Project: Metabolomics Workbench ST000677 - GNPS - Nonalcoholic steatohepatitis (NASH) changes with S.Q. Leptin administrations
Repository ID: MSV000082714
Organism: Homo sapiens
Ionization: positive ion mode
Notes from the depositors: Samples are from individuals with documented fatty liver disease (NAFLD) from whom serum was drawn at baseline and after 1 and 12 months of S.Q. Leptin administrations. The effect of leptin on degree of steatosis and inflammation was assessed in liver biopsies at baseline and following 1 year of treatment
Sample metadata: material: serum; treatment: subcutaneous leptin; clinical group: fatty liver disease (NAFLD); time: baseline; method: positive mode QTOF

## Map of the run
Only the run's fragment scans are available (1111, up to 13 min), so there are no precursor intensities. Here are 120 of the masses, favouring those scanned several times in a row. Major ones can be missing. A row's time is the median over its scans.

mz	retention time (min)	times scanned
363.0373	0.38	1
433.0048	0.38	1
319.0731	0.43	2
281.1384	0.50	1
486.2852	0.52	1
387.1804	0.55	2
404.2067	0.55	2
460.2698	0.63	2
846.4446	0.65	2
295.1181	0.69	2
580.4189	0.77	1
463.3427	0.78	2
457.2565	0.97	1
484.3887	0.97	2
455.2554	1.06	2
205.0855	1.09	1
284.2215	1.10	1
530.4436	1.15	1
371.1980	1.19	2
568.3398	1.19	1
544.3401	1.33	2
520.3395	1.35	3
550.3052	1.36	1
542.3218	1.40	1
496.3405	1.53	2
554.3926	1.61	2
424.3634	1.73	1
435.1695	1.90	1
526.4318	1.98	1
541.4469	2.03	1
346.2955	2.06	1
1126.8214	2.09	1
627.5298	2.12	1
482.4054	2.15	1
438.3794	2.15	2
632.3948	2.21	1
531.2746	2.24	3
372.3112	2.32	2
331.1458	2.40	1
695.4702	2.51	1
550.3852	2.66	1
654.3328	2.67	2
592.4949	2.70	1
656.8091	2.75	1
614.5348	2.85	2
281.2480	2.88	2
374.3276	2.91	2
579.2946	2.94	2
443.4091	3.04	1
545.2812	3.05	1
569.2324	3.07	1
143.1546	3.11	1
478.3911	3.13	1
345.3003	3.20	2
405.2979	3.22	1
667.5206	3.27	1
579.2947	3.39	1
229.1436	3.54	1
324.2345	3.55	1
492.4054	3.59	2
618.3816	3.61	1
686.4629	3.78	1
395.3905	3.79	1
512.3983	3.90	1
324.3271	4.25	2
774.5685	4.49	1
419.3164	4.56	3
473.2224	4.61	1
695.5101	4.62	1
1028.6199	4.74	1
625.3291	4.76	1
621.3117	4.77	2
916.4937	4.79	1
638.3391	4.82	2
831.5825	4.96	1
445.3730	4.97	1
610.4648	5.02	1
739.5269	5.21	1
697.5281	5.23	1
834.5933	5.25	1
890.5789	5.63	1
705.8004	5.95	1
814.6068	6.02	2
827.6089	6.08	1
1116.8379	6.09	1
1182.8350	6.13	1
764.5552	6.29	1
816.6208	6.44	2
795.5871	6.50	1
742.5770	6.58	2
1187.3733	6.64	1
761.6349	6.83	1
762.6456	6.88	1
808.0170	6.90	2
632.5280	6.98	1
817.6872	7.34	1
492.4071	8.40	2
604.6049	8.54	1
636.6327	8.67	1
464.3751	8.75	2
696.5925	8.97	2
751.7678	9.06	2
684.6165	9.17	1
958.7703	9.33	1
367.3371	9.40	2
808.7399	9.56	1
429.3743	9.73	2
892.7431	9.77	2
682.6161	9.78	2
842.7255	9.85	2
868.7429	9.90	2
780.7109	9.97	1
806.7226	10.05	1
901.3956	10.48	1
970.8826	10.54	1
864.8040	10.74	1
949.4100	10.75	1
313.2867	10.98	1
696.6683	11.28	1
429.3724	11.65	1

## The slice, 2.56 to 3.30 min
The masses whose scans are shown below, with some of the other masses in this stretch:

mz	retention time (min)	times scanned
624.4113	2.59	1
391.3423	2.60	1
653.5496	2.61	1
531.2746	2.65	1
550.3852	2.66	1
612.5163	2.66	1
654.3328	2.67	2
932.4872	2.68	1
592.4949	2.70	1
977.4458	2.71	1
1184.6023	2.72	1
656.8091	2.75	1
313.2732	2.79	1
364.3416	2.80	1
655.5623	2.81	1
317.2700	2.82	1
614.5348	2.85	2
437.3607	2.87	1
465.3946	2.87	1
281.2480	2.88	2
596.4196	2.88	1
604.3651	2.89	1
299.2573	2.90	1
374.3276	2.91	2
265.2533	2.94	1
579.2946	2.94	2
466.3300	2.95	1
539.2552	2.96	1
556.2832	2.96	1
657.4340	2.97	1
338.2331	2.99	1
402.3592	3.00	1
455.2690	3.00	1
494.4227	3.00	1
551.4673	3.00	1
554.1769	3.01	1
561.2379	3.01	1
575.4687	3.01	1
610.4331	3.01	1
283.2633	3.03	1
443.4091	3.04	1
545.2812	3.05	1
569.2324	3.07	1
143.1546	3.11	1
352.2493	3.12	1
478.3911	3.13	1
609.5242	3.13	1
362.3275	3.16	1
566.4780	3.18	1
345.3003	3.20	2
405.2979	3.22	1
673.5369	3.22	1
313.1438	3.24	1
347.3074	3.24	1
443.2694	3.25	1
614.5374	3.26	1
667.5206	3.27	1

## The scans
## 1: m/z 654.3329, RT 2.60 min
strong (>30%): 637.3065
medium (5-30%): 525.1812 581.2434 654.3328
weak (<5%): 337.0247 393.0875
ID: [M+NH4]+ of C33H50O8P2; best candidate, uncertain: CC(C)(C)c1ccc(OP2(=O)OCC3(CO2)COP(=O)(Oc2ccc(C(C)(C)C)cc2C(C)(C)C)OC3)c(C(C)(C)C)c1.
Peak formulas, by exact mass:
- m/z 393.0875 C15H23O8P2+
- m/z 525.1812 C25H35O8P2+ (C8H19N lost)
- m/z 581.2434 C29H43O8P2+ (C4H11N lost)
- m/z 637.3065 C33H51O8P2+ (NH3 lost)
- m/z 654.3328 precursor
Chance of each structure for C33H50O8P2 [M+NH4]+:
- 63% CC(C)(C)c1ccc(OP2(=O)OCC3(CO2)COP(=O)(Oc2ccc(C(C)(C)C)cc2C(C)(C)C)OC3)c(C(C)(C)C)c1
- 37% other

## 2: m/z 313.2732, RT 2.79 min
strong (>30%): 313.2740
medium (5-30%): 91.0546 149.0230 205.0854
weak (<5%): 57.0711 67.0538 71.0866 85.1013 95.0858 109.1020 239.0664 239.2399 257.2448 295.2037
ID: Composition C19H37O3+; not identified further. May be an in-source fragment.

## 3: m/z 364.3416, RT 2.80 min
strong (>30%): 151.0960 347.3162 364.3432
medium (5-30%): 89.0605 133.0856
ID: Likely 2-[2-(2-tetradecoxyethoxy)ethoxy]ethanol, CCCCCCCCCCCCCCOCCOCCOCCO or a close isomer (C20H42O4, [M+NH4]+).
Peak formulas, by exact mass:
- m/z 151.0960 C6H15O4+
- m/z 347.3162 C20H43O4+ (NH3 lost)
- m/z 364.3432 precursor

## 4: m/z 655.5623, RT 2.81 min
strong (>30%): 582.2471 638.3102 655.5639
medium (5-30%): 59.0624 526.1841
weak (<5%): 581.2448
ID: Tentative composition C38H75N2O6+. Another ion of the same compound would help confirm this. Much of the strong signal is not assigned to this ion.

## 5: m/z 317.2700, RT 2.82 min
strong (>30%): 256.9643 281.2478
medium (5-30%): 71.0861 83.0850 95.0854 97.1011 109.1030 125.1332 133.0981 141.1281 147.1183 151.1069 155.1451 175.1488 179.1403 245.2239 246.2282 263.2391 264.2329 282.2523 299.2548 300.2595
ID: Composition C18H37O4+; not identified further. This scan alone may not settle the call.

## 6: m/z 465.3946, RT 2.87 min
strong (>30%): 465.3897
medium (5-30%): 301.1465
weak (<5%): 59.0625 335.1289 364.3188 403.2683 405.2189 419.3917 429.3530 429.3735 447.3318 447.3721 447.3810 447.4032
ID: Tentative composition C27H54NaO4+. Another ion of the same compound would help confirm this.

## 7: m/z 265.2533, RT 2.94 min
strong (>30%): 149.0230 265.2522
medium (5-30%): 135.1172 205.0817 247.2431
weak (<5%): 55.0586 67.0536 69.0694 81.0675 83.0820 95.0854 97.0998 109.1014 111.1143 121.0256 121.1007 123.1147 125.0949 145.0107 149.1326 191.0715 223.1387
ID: Composition C18H33O+; not identified further. May be an in-source fragment.

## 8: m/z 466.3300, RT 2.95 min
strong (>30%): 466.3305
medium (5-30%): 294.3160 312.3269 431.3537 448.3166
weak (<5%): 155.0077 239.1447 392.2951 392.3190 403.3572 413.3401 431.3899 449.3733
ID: Probably LPE O-18:1, C23H48NO6P, as [M+H]+.
Peak formulas, by exact mass:
- m/z 239.1447 C17H19O+
- m/z 294.3160 C20H40N+ (C3H9O6P lost)
- m/z 312.3269 C20H42NO+ (C3H7O5P lost)
- m/z 392.2951 C20H43NO4P+ (C3H6O2 lost)
- m/z 448.3166 C23H47NO5P+ (H2O lost)
- m/z 466.3305 precursor

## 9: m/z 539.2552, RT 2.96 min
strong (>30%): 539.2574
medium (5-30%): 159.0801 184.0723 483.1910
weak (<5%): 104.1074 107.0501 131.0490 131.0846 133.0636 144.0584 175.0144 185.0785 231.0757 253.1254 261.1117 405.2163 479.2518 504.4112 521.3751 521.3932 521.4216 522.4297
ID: Precursor loses C4H8 to 483.1910. Fragments with one fitting formula: 107.0501 C7H7O+, 104.1074 C5H14NO+.

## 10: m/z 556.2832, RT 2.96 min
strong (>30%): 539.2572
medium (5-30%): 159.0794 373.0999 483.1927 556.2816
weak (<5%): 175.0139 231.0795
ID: Precursor loses NH3 to 539.2572. Ranked ion formulas (unconfirmed): C33H38N3O5+, score 0.16; C30H42N3O5S+, score 0.12.

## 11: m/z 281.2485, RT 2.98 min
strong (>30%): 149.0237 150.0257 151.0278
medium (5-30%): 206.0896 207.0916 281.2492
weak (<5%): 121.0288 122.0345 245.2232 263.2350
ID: Tentative composition C18H33O2+. Another ion of the same compound would help confirm this. Much of the strong signal is not assigned to this ion.

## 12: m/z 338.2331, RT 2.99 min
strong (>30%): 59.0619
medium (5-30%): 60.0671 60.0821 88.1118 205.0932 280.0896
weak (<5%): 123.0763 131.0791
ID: Fragments with one fitting formula: 88.1118 C5H14N+, 60.0821 C3H10N+.

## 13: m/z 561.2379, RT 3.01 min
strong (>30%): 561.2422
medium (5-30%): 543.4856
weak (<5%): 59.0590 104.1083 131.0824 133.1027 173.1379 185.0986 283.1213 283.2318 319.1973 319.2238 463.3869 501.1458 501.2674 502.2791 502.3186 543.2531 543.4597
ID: Fragments with one fitting formula: 104.1083 C5H14NO+, 59.0590 C2H7N2+.

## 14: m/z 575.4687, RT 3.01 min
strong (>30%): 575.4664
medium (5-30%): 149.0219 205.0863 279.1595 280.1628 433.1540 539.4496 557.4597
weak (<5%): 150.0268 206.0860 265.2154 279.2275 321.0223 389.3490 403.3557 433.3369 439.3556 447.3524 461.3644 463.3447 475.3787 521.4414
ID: Tentative composition C36H63O5+. This spectrum alone may not be enough to confirm it.
Peak formulas, by exact mass:
- m/z 149.0219 C8H5O3+
- m/z 205.0863 C12H13O3+
- m/z 265.2154 C17H29O2+
- m/z 279.1595 C16H23O4+
- m/z 403.3557 C27H47O2+ (C9H16O3 lost)
- m/z 461.3644 C29H49O4+ (C7H14O lost)
- m/z 463.3447 C28H47O5+ (C8H16 lost)
- m/z 475.3787 C30H51O4+ (C6H12O lost)
- m/z 539.4496 C36H59O3+ (2 H2O lost)
- m/z 557.4597 C36H61O4+ (H2O lost)
- m/z 575.4664 precursor

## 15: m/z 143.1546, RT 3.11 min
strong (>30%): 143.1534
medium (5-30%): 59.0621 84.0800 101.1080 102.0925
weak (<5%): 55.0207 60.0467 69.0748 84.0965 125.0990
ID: Likely formula C8H18N2 ([M+H]+, ion C8H19N2+).

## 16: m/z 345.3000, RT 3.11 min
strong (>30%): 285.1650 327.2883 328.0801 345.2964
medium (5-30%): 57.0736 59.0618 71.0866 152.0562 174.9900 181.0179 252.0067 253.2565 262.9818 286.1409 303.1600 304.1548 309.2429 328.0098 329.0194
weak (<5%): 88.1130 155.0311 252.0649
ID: Composition C20H41O4+; not identified further.

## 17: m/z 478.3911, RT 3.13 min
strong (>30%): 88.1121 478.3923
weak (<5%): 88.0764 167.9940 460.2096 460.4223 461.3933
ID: Composition C29H52NO4+; not identified further. This scan alone may not settle the call.
Peak formulas, by exact mass:
- m/z 88.0764 C4H10NO+
- m/z 88.1121 C5H14N+
- m/z 478.3923 precursor

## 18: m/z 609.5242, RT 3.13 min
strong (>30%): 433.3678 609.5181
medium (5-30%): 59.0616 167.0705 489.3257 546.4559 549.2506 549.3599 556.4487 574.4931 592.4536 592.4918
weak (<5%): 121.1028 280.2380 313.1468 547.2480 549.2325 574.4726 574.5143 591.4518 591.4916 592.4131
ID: Precursor loses NH3 to 592.4918. Fragments with one fitting formula: 59.0616 C2H7N2+.

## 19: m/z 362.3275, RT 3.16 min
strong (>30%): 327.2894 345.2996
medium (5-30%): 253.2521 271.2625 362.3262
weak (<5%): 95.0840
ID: Probably MG 17:0, C20H40O4, as [M+NH4]+.
Peak formulas, by exact mass:
- m/z 253.2521 C17H33O+
- m/z 271.2625 C17H35O2+ (C3H9NO2 lost)
- m/z 327.2894 C20H39O3+ (H2O + NH3 lost)
- m/z 345.2996 C20H41O4+ (NH3 lost)
- m/z 362.3262 precursor

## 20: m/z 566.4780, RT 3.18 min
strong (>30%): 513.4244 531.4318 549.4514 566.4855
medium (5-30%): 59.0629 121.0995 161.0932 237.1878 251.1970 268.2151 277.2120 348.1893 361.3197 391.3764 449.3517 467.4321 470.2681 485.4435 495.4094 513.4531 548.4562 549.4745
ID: Tentative composition C34H64NO5+.

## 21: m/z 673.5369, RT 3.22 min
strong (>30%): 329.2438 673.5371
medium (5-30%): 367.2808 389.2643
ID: Ranked ion formulas (unconfirmed): C37H73N2O8+, score 0.15.

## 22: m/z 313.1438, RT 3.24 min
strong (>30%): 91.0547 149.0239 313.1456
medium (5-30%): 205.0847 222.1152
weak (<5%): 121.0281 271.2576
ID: Likely Benzyl butyl phthalate, CCCCOC(=O)c1ccccc1C(=O)OCc1ccccc1 or a close isomer (C19H20O4, [M+H]+).
Peak formulas, by exact mass:
- m/z 91.0547 C7H7+
- m/z 149.0239 C8H5O3+ (C11H16O lost)
- m/z 205.0847 C12H13O3+ (C7H8O lost)
- m/z 313.1456 precursor
Chance of each structure for C19H20O4 [M+H]+:
- 45% Benzyl butyl phthalate, CCCCOC(=O)c1ccccc1C(=O)OCc1ccccc1
- 55% other

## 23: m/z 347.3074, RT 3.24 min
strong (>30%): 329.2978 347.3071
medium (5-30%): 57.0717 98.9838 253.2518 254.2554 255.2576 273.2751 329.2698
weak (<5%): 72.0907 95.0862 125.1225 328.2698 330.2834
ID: Tentative composition C20H41O4+. The selected precursor is its M+2 isotope peak.

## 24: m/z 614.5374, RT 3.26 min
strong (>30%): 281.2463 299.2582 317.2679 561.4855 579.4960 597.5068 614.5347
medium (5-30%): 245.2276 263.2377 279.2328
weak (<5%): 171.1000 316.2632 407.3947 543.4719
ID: Likely formula C36H68O6 ([M+NH4]+, ion C36H72NO6+).
Peak formulas, by exact mass:
- m/z 245.2276 C18H29+
- m/z 263.2377 C18H31O+
- m/z 279.2328 C18H31O2+
- m/z 281.2463 C18H33O2+
- m/z 299.2582 C18H35O3+
- m/z 317.2679 C18H37O4+
- m/z 561.4855 C36H65O4+ (2 H2O + NH3 lost)
- m/z 579.4960 C36H67O5+ (H2O + NH3 lost)
- m/z 597.5068 C36H69O6+ (NH3 lost)
- m/z 614.5347 precursor

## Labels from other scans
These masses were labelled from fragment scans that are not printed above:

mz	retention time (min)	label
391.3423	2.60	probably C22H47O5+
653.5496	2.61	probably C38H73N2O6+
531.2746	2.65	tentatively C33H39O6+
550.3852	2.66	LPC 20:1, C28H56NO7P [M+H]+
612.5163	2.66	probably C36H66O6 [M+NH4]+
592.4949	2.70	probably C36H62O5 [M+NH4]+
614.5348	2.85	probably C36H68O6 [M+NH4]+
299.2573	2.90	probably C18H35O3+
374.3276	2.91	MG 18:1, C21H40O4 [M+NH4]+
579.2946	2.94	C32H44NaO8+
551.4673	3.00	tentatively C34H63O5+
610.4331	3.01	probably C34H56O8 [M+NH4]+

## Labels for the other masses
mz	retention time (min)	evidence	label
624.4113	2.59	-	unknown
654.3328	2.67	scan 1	tentatively CC(C)(C)c1ccc(OP2(=O)OCC3(CO2)COP(=O)(Oc2ccc(C(C)(C)C)cc2C(C)(C)C)OC3)c(C(C)(C)C)c1, C33H50O8P2 [M+NH4]+, usually a lab contaminant
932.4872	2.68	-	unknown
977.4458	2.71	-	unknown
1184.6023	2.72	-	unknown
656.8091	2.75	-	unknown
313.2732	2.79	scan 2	probably C19H37O3+
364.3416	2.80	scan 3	likely 2-[2-(2-tetradecoxyethoxy)ethoxy]ethanol or an isomer, C20H42O4 [M+NH4]+, usually a lab contaminant
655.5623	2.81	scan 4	tentatively C38H75N2O6+ (the spectrum may be mixed)
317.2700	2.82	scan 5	probably C18H37O4+
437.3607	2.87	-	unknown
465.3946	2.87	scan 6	tentatively C27H54NaO4+
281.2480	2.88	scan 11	tentatively C18H33O2+ (the spectrum may be mixed)
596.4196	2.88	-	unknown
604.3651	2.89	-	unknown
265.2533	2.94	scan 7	probably C18H33O+
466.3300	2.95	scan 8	likely LPE O-18:1, C23H48NO6P [M+H]+
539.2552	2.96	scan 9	unknown
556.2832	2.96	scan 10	unknown
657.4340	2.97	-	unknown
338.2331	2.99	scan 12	unknown
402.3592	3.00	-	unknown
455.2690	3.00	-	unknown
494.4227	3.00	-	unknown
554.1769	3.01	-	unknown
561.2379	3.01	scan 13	unknown
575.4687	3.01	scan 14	tentatively C36H63O5+
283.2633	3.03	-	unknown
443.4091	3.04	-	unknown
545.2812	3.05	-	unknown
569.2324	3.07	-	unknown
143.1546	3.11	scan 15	probably C8H18N2 [M+H]+
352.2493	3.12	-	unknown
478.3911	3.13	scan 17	probably C29H52NO4+
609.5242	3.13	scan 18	unknown
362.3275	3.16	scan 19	likely MG 17:0, C20H40O4 [M+NH4]+
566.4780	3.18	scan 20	tentatively C34H64NO5+
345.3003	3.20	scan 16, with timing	probably [M+H]+ of the molecule that gives 362.3275 (likely MG 17:0)
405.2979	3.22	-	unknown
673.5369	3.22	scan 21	unknown
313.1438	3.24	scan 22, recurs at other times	likely Benzyl butyl phthalate or an isomer, C19H20O4 [M+H]+, usually a lab contaminant (perhaps background, or a peak's tail)
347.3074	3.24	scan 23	perhaps an isotope peak of C20H41O4+
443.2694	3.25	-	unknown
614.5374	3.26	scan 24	probably C36H68O6 [M+NH4]+
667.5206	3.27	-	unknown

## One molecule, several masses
- At 3.16 min, 2 masses probably come from one molecule, likely MG 17:0 (C20H40O4): 362.3275 [M+NH4]+ and 345.3003 [M+H]+.